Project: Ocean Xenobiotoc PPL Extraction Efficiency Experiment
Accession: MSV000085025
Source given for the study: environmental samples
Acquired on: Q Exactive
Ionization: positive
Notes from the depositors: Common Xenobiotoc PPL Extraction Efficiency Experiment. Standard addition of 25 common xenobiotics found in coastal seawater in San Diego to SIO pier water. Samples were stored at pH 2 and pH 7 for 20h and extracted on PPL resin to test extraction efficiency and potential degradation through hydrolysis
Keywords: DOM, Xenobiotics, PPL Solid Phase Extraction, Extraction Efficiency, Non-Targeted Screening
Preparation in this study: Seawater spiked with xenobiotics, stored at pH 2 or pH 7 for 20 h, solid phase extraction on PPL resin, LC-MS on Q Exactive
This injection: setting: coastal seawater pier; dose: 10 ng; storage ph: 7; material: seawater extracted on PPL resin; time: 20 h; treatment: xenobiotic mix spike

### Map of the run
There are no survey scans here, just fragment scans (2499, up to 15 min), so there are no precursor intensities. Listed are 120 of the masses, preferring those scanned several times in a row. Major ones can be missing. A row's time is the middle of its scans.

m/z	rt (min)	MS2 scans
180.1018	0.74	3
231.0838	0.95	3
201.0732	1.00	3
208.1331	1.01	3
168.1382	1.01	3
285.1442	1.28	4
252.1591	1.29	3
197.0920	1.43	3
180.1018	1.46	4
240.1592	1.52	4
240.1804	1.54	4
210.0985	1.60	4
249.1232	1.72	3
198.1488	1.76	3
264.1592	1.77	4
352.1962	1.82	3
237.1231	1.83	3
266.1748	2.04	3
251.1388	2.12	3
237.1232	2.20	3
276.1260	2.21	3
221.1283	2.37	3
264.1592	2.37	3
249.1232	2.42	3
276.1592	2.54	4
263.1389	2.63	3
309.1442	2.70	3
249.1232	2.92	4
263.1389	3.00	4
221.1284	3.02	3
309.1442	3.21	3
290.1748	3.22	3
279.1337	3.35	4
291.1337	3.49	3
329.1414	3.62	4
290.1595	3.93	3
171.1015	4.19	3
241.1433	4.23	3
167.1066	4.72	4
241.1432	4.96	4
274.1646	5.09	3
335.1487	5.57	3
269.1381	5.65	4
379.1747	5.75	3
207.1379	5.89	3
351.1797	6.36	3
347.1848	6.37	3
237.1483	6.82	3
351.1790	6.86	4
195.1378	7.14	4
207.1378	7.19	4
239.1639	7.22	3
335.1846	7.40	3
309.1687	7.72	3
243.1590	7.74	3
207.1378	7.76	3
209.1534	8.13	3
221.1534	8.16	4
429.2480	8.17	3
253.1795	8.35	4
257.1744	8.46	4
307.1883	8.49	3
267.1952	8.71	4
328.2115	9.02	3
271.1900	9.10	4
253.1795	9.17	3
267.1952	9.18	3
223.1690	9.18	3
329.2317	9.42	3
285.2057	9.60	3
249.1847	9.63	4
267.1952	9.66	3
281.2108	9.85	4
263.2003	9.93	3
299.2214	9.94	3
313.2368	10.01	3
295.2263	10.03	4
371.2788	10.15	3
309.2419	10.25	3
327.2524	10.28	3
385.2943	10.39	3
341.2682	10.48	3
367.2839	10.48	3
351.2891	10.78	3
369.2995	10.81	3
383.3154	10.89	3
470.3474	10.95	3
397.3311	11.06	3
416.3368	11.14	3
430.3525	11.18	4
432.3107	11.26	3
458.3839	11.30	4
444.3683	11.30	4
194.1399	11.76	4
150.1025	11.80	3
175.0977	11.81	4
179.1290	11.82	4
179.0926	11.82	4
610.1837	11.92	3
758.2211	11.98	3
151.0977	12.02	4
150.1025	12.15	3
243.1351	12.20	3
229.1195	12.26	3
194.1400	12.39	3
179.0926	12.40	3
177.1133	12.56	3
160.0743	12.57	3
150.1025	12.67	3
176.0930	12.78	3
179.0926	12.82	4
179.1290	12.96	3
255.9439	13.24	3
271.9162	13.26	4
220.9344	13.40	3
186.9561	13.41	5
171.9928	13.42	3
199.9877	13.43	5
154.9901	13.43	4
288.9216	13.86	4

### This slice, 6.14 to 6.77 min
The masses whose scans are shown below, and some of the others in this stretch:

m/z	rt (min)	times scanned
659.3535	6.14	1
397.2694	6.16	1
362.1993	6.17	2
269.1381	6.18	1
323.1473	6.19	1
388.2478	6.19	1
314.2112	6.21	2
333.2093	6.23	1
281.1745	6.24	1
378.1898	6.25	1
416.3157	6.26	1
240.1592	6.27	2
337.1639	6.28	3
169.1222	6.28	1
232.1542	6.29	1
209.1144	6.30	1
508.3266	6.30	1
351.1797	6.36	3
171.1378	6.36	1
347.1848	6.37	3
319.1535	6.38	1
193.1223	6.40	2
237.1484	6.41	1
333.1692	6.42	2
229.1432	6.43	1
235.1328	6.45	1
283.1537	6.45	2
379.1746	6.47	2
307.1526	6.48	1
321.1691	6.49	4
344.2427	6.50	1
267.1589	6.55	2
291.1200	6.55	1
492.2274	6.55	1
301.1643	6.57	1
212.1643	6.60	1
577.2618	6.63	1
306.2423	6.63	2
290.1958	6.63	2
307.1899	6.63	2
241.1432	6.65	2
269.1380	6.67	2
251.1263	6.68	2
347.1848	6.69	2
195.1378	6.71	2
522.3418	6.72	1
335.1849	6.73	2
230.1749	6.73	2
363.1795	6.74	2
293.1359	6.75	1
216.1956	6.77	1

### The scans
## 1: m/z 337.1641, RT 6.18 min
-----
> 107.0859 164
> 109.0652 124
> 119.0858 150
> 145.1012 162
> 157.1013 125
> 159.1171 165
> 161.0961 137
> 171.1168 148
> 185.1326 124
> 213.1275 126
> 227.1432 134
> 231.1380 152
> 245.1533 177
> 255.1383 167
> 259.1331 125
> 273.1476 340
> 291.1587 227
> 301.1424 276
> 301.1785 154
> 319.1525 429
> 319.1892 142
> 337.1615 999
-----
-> Mass differences fit CH2O2 to 291.1587, C6H12O6 to 157.1013. By mass alone: 171.1168 C13H15+, 161.0961 C11H13O+, 159.1171 C12H15+, 157.1013 C12H13+, 145.1012 C11H13+, 119.0858 C9H11+, 109.0652 C7H9O+, 107.0859 C8H11+.

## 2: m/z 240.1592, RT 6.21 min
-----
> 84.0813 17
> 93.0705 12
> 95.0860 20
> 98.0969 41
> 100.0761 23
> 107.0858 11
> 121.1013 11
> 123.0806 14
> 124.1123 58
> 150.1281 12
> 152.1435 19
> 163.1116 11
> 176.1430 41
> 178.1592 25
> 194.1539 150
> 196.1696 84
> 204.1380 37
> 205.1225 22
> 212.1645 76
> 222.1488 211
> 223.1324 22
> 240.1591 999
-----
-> The ion is C13H22NO3+.
Peaks: 84.0813 = C5H10N+; 93.0705 = C7H9+; 95.0860 = C7H11+; 98.0969 = C6H12N+; 100.0761 = C5H10NO+; 107.0858 = C8H11+; 124.1123 = C8H14N+; 150.1281 = C10H16N+ (C3H6O3 lost); 152.1435 = C10H18N+ (C3H4O3 lost); 163.1116 = C11H15O+ (C2H7NO2 lost); 176.1430 = C12H18N+ (CH2O2 + H2O lost); 178.1592 = C12H20N+ (CH2O3 lost); 194.1539 = C12H20NO+ (CH2O2 lost); 196.1696 = C12H22NO+ (CO2 lost); 204.1380 = C13H18NO+ (2 H2O lost); 205.1225 = C13H17O2+ (H2O + NH3 lost); 212.1645 = C12H22NO2+ (CO lost); 222.1488 = C13H20NO2+ (H2O lost); 223.1324 = C13H19O3+ (NH3 lost); 240.1591 = precursor

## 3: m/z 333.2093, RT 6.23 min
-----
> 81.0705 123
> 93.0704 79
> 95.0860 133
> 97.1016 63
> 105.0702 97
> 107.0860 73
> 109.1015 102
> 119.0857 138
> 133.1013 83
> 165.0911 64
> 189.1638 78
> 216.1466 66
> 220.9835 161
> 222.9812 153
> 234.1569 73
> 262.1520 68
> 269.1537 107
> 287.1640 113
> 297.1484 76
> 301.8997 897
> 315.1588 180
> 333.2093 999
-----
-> By mass alone: 119.0857 C9H11+, 109.1015 C8H13+, 107.0860 C8H11+, 105.0702 C8H9+, 97.1016 C7H13+, 95.0860 C7H11+, 93.0704 C7H9+, 81.0705 C6H9+.

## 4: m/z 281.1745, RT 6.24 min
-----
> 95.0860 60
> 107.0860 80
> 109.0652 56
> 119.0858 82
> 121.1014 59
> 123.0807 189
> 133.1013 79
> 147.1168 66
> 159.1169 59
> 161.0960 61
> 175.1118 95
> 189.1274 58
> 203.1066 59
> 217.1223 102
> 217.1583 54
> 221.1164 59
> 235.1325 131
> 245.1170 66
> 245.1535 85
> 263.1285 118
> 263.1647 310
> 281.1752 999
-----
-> The ion is C16H25O4+.
Peaks: 95.0860 = C7H11+; 107.0860 = C8H11+; 109.0652 = C7H9O+; 119.0858 = C9H11+; 147.1168 = C11H15+; 159.1169 = C12H15+; 161.0960 = C11H13O+; 175.1118 = C12H15O+; 189.1274 = C13H17O+ (C3H8O3 lost); 203.1066 = C13H15O2+; 217.1223 = C14H17O2+; 217.1583 = C15H21O+ (CH2O2 + H2O lost); 235.1325 = C14H19O3+ (C2H6O lost); 245.1535 = C16H21O2+ (2 H2O lost); 263.1647 = C16H23O3+ (H2O lost); 281.1752 = precursor

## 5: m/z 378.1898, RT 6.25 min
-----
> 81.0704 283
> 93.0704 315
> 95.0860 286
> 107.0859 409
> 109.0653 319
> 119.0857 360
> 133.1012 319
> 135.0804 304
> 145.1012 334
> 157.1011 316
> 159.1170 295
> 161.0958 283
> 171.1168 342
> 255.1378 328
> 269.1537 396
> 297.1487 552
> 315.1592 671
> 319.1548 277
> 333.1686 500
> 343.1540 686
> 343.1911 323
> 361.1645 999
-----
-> The ion is C20H28NO6+.
Peaks: 81.0704 = C6H9+; 93.0704 = C7H9+; 95.0860 = C7H11+; 107.0859 = C8H11+; 109.0653 = C7H9O+; 119.0857 = C9H11+; 135.0804 = C9H11O+; 145.1012 = C11H13+; 157.1011 = C12H13+; 159.1170 = C12H15+; 161.0958 = C11H13O+; 171.1168 = C13H15+; 255.1378 = C17H19O2+; 269.1537 = C18H21O2+; 297.1487 = C19H21O3+; 315.1592 = C19H23O4+ (CH5NO2 lost); 319.1548 = C18H23O5+ (C2H5NO lost); 343.1540 = C20H23O5+ (H2O + NH3 lost); 361.1645 = C20H25O6+ (NH3 lost)

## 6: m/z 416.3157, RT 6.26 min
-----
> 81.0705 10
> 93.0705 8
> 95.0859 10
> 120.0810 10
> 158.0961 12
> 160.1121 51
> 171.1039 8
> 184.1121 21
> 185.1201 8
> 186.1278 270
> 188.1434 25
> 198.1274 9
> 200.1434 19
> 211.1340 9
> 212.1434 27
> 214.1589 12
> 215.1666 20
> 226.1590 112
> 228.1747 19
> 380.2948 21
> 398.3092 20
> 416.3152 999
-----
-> The ion is C26H42NO3+.
Peaks: 158.0961 = C11H12N+; 160.1121 = C11H14N+; 184.1121 = C13H14N+; 186.1278 = C13H16N+; 188.1434 = C13H18N+; 200.1434 = C14H18N+; 212.1434 = C15H18N+; 214.1589 = C15H20N+; 226.1590 = C16H20N+; 228.1747 = C16H22N+; 380.2948 = C26H38NO+ (2 H2O lost); 416.3152 = precursor

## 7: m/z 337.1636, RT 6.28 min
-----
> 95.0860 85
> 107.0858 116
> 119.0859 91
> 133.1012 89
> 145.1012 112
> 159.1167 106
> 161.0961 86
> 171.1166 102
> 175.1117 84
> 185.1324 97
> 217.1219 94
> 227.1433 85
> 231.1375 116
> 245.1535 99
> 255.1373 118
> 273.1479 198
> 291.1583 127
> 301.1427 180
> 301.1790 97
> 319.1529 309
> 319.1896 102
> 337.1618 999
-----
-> Mass differences fit H2O to 319.1529, 2 H2O to 301.1427, CH2O2 to 291.1583, CH2O2 + H2O to 273.1479. By mass alone: 161.0961 C11H13O+, 159.1167 C12H15+, 145.1012 C11H13+, 119.0859 C9H11+, 107.0858 C8H11+, 95.0860 C7H11+.

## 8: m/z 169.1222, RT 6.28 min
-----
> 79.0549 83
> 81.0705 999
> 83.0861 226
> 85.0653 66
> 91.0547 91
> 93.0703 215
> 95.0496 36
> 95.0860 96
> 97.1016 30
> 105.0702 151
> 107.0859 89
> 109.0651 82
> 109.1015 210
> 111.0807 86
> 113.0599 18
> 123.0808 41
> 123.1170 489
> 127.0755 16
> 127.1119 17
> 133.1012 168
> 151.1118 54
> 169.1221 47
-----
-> The ion is C10H17O2+.
Peaks: 79.0549 = C6H7+ (C4H10O2 lost); 81.0705 = C6H9+ (C4H8O2 lost); 83.0861 = C6H11+ (C4H6O2 lost); 85.0653 = C5H9O+ (C5H8O lost); 91.0547 = C7H7+; 93.0703 = C7H9+ (C3H8O2 lost); 95.0860 = C7H11+ (C3H6O2 lost); 105.0702 = C8H9+; 107.0859 = C8H11+ (C2H6O2 lost); 109.0651 = C7H9O+ (C3H8O lost); 109.1015 = C8H13+ (C2H4O2 lost); 111.0807 = C7H11O+ (C3H6O lost); 123.1170 = C9H15+ (CH2O2 lost); 151.1118 = C10H15O+ (H2O lost); 169.1221 = precursor

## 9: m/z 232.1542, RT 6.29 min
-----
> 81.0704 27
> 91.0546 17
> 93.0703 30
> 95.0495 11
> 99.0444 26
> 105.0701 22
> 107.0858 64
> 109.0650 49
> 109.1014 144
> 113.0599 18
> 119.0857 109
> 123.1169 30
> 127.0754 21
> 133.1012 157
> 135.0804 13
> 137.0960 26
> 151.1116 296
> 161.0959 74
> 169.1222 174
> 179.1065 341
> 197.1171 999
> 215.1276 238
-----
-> The ion is C11H22NO4+.
Peaks: 107.0858 = C8H11+; 109.0650 = C7H9O+; 109.1014 = C8H13+; 119.0857 = C9H11+; 151.1116 = C10H15O+; 161.0959 = C11H13O+; 169.1222 = C10H17O2+ (CH5NO2 lost); 179.1065 = C11H15O2+ (2 H2O + NH3 lost); 197.1171 = C11H17O3+ (H2O + NH3 lost); 215.1276 = C11H19O4+ (NH3 lost)

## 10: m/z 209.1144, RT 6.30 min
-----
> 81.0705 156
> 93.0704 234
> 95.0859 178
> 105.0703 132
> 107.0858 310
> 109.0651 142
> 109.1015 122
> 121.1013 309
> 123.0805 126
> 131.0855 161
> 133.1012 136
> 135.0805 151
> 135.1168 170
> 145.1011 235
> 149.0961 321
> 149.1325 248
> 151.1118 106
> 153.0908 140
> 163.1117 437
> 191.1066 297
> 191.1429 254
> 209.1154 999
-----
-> Ion C10H18NaO3+, likely [M+Na]+ of C10H18O3; structure open.
Peaks: 81.0705 = C6H9+; 93.0704 = C7H9+; 95.0859 = C7H11+; 105.0703 = C8H9+; 107.0858 = C8H11+; 109.0651 = C7H9O+; 109.1015 = C8H13+; 131.0855 = C10H11+; 135.0805 = C9H11O+; 135.1168 = C10H15+; 149.0961 = C10H13O+; 151.1118 = C10H15O+; 153.0908 = C9H13O2+; 209.1154 = precursor

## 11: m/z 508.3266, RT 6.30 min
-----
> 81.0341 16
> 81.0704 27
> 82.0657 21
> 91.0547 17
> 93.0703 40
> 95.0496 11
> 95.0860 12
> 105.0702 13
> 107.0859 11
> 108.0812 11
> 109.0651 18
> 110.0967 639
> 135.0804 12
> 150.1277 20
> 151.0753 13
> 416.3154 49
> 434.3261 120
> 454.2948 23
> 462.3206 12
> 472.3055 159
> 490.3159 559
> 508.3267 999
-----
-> The ion is C28H46NO7+.
Peaks: 81.0704 = C6H9+; 93.0703 = C7H9+; 110.0967 = C7H12N+; 434.3261 = C26H44NO4+ (C2H2O3 lost); 472.3055 = C28H42NO5+ (2 H2O lost); 490.3159 = C28H44NO6+ (H2O lost); 508.3267 = precursor

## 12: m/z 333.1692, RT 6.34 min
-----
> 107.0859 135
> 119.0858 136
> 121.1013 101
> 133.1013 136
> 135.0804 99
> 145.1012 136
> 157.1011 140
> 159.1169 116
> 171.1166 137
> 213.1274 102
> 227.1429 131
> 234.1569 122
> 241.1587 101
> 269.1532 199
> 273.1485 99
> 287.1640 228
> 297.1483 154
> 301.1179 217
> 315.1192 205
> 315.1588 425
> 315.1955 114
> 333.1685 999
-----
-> The ion is C19H25O5+.
Peaks: 107.0859 = C8H11+; 119.0858 = C9H11+; 135.0804 = C9H11O+; 145.1012 = C11H13+; 157.1011 = C12H13+; 159.1169 = C12H15+; 171.1166 = C13H15+; 213.1274 = C15H17O+; 227.1429 = C16H19O+; 241.1587 = C17H21O+ (C2H4O4 lost); 269.1532 = C18H21O2+ (CH2O2 + H2O lost); 273.1485 = C17H21O3+ (C2H4O2 lost); 287.1640 = C18H23O3+ (CH2O2 lost); 297.1483 = C19H21O3+ (2 H2O lost); 315.1588 = C19H23O4+ (H2O lost); 333.1685 = precursor

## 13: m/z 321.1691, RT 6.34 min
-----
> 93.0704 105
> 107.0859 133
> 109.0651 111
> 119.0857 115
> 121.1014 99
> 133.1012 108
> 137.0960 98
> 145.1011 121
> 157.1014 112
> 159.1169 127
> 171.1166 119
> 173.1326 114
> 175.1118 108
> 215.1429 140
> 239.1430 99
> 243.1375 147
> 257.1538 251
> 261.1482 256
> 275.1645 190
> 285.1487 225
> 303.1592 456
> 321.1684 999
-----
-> Mass differences fit H2O to 303.1592, 2 H2O to 285.1487, C2H4O2 to 261.1482, CH2O2 + H2O to 257.1538. By mass alone: 173.1326 C13H17+, 159.1169 C12H15+, 157.1014 C12H13+, 145.1011 C11H13+, 137.0960 C9H13O+, 119.0857 C9H11+, 109.0651 C7H9O+, 107.0859 C8H11+, 93.0704 C7H9+.

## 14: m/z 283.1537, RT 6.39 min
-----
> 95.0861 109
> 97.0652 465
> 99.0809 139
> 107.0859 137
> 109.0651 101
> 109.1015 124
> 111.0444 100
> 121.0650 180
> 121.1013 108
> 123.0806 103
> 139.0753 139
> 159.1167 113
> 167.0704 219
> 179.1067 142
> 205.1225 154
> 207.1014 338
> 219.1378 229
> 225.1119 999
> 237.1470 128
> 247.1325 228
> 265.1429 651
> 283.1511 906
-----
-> Mass differences fit H2O to 265.1429, 2 H2O to 247.1325, CH2O2 + H2O to 219.1378. By mass alone: 159.1167 C12H15+, 121.0650 C8H9O+, 111.0444 C6H7O2+, 109.1015 C8H13+, 109.0651 C7H9O+, 107.0859 C8H11+, 99.0809 C6H11O+, 97.0652 C6H9O+, 95.0861 C7H11+.

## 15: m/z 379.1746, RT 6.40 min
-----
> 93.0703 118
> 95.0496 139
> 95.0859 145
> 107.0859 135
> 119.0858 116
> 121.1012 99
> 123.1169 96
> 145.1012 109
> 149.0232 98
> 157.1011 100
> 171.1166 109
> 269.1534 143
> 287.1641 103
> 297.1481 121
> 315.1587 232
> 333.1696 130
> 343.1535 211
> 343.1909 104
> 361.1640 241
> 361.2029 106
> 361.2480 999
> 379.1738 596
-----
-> Ion C20H27O7+, likely [M+H]+ of C20H26O7; structure open.
Peaks: 93.0703 = C7H9+; 95.0496 = C6H7O+; 95.0859 = C7H11+; 107.0859 = C8H11+; 119.0858 = C9H11+; 123.1169 = C9H15+; 145.1012 = C11H13+; 149.0232 = C8H5O3+; 157.1011 = C12H13+; 171.1166 = C13H15+; 269.1534 = C18H21O2+; 287.1641 = C18H23O3+ (C2H4O4 lost); 297.1481 = C19H21O3+; 315.1587 = C19H23O4+ (CH2O2 + H2O lost); 333.1696 = C19H25O5+ (CH2O2 lost); 379.1738 = precursor

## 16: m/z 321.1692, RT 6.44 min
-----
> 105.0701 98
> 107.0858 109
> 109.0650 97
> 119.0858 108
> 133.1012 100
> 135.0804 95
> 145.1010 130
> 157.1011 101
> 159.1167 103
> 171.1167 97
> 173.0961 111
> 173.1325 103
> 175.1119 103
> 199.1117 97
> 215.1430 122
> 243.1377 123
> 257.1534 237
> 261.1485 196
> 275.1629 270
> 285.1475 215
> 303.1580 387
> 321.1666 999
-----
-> Mass differences fit C2H4O2 to 261.1485, CH2O2 + H2O to 257.1534, C6H10O4 to 175.1119, C6H10O5 to 159.1167. By mass alone: 173.1325 C13H17+, 173.0961 C12H13O+, 171.1167 C13H15+, 157.1011 C12H13+, 145.1010 C11H13+, 135.0804 C9H11O+, 119.0858 C9H11+, 109.0650 C7H9O+, 107.0858 C8H11+, 105.0701 C8H9+.

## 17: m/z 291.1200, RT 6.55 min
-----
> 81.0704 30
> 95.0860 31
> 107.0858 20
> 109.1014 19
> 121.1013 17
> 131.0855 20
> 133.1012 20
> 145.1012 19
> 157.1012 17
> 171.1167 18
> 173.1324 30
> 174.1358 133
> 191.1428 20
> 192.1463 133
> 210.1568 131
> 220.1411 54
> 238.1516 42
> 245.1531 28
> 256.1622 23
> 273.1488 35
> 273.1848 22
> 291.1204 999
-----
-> The ion is C14H20NaO5+. This ion alone may not settle the call.

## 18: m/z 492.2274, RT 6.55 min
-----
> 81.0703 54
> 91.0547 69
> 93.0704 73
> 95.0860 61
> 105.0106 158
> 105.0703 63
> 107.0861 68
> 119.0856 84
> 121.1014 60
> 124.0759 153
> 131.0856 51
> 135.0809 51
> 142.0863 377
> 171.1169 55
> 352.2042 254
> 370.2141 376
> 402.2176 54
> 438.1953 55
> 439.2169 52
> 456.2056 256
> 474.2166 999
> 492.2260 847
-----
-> By mass alone: 171.1169 C13H15+, 142.0863 C7H12NO2+, 135.0809 C9H11O+, 131.0856 C10H11+, 124.0759 C7H10NO+, 119.0856 C9H11+, 107.0861 C8H11+, 105.0703 C8H9+, 95.0860 C7H11+, 93.0704 C7H9+, 91.0547 C7H7+, 81.0703 C6H9+.

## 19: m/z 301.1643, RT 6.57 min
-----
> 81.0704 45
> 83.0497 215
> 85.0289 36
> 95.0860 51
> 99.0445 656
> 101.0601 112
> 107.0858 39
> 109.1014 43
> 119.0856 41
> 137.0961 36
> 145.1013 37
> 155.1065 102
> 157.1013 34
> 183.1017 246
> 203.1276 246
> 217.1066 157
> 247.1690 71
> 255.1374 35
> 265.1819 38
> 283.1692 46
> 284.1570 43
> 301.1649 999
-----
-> Ion formula probably C15H25O6+.
Peaks: 81.0704 = C6H9+; 83.0497 = C5H7O+; 85.0289 = C4H5O2+; 95.0860 = C7H11+; 99.0445 = C5H7O2+; 101.0601 = C5H9O2+; 107.0858 = C8H11+; 109.1014 = C8H13+; 119.0856 = C9H11+; 137.0961 = C9H13O+; 145.1013 = C11H13+; 155.1065 = C9H15O2+; 157.1013 = C12H13+; 183.1017 = C10H15O3+; 203.1276 = C10H19O4+ (C5H6O2 lost); 217.1066 = C10H17O5+ (C5H8O lost); 301.1649 = precursor

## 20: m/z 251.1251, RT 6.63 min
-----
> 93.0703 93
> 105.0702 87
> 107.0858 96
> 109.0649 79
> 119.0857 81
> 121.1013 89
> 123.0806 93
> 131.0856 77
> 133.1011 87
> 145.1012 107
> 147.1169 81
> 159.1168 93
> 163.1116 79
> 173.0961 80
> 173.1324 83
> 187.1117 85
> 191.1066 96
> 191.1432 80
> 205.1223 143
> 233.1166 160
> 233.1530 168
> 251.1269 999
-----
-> Ion C12H20NaO4+, likely [M+Na]+ of C12H20O4; structure open.
Peaks: 93.0703 = C7H9+; 105.0702 = C8H9+; 107.0858 = C8H11+; 109.0649 = C7H9O+; 119.0857 = C9H11+; 131.0856 = C10H11+; 145.1012 = C11H13+; 147.1169 = C11H15+; 159.1168 = C12H15+; 163.1116 = C11H15O+; 173.0961 = C12H13O+; 191.1066 = C12H15O2+; 251.1269 = precursor

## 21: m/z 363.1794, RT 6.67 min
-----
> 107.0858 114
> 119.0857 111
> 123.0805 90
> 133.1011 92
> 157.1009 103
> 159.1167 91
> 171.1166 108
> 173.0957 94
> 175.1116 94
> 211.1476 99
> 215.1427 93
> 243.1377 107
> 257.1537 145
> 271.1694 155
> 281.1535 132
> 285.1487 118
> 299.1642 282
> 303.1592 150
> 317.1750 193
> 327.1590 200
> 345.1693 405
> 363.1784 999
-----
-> Mass differences fit H2O to 345.1693, 2 H2O to 327.1590, CH2O2 to 317.1750, CH2O2 + H2O to 299.1642. By mass alone: 159.1167 C12H15+, 119.0857 C9H11+, 107.0858 C8H11+.

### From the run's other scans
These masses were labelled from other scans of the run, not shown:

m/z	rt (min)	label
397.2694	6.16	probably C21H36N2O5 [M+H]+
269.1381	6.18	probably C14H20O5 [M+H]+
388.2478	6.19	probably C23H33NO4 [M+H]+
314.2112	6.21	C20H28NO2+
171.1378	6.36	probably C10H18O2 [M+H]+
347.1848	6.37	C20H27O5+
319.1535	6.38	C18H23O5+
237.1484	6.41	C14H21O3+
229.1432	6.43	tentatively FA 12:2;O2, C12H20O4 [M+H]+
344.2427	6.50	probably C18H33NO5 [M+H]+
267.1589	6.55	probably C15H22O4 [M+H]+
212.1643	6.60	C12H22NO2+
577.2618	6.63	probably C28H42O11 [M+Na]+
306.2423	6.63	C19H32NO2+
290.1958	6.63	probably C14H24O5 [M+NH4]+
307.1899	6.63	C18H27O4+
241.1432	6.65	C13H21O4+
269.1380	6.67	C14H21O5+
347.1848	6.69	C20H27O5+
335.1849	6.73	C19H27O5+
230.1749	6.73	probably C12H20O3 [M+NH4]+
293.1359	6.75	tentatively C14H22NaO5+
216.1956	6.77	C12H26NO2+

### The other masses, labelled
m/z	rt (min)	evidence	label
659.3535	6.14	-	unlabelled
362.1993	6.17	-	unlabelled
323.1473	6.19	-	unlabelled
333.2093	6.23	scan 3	unlabelled
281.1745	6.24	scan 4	C16H25O4+
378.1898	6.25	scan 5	C20H28NO6+
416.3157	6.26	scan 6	C26H42NO3+
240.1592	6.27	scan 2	C13H22NO3+
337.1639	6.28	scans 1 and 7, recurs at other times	unlabelled (perhaps background, or a peak's tail)
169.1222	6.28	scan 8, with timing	probably [M+H-H2O]+ of the molecule that gives 209.1144 (C10H18O3)
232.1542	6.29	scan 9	C11H22NO4+
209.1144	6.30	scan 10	probably C10H18O3 [M+Na]+
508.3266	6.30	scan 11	C28H46NO7+
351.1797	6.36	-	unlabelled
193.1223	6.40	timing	probably [M+H-2H2O]+ of the molecule that gives 229.1432 (tentatively FA 12:2;O2)
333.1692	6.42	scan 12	C19H25O5+
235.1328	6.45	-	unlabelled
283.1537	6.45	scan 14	unlabelled
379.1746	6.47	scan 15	probably C20H26O7 [M+H]+
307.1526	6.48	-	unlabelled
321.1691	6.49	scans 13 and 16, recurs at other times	unlabelled (perhaps background, or a peak's tail)
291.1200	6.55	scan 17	probably C14H20NaO5+
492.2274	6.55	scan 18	unlabelled
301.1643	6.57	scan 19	tentatively C15H25O6+
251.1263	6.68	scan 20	probably C12H20O4 [M+Na]+
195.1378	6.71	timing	probably [M+H-H2O]+ of the molecule that gives 230.1749 (C12H20O3)
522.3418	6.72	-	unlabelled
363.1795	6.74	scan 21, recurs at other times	unlabelled (perhaps background, or a peak's tail)

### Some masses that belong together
- At 6.30 min, 2 masses probably come from one molecule, C10H18O3: 209.1144 [M+Na]+ and 169.1222 [M+H-H2O]+.
- At 6.43 min, 2 masses probably come from one molecule, tentatively FA 12:2;O2 (C12H20O4): 229.1432 [M+H]+ and 193.1223 [M+H-2H2O]+.
- At 6.73 min, 2 masses probably come from one molecule, C12H20O3: 230.1749 [M+NH4]+ and 195.1378 [M+H-H2O]+.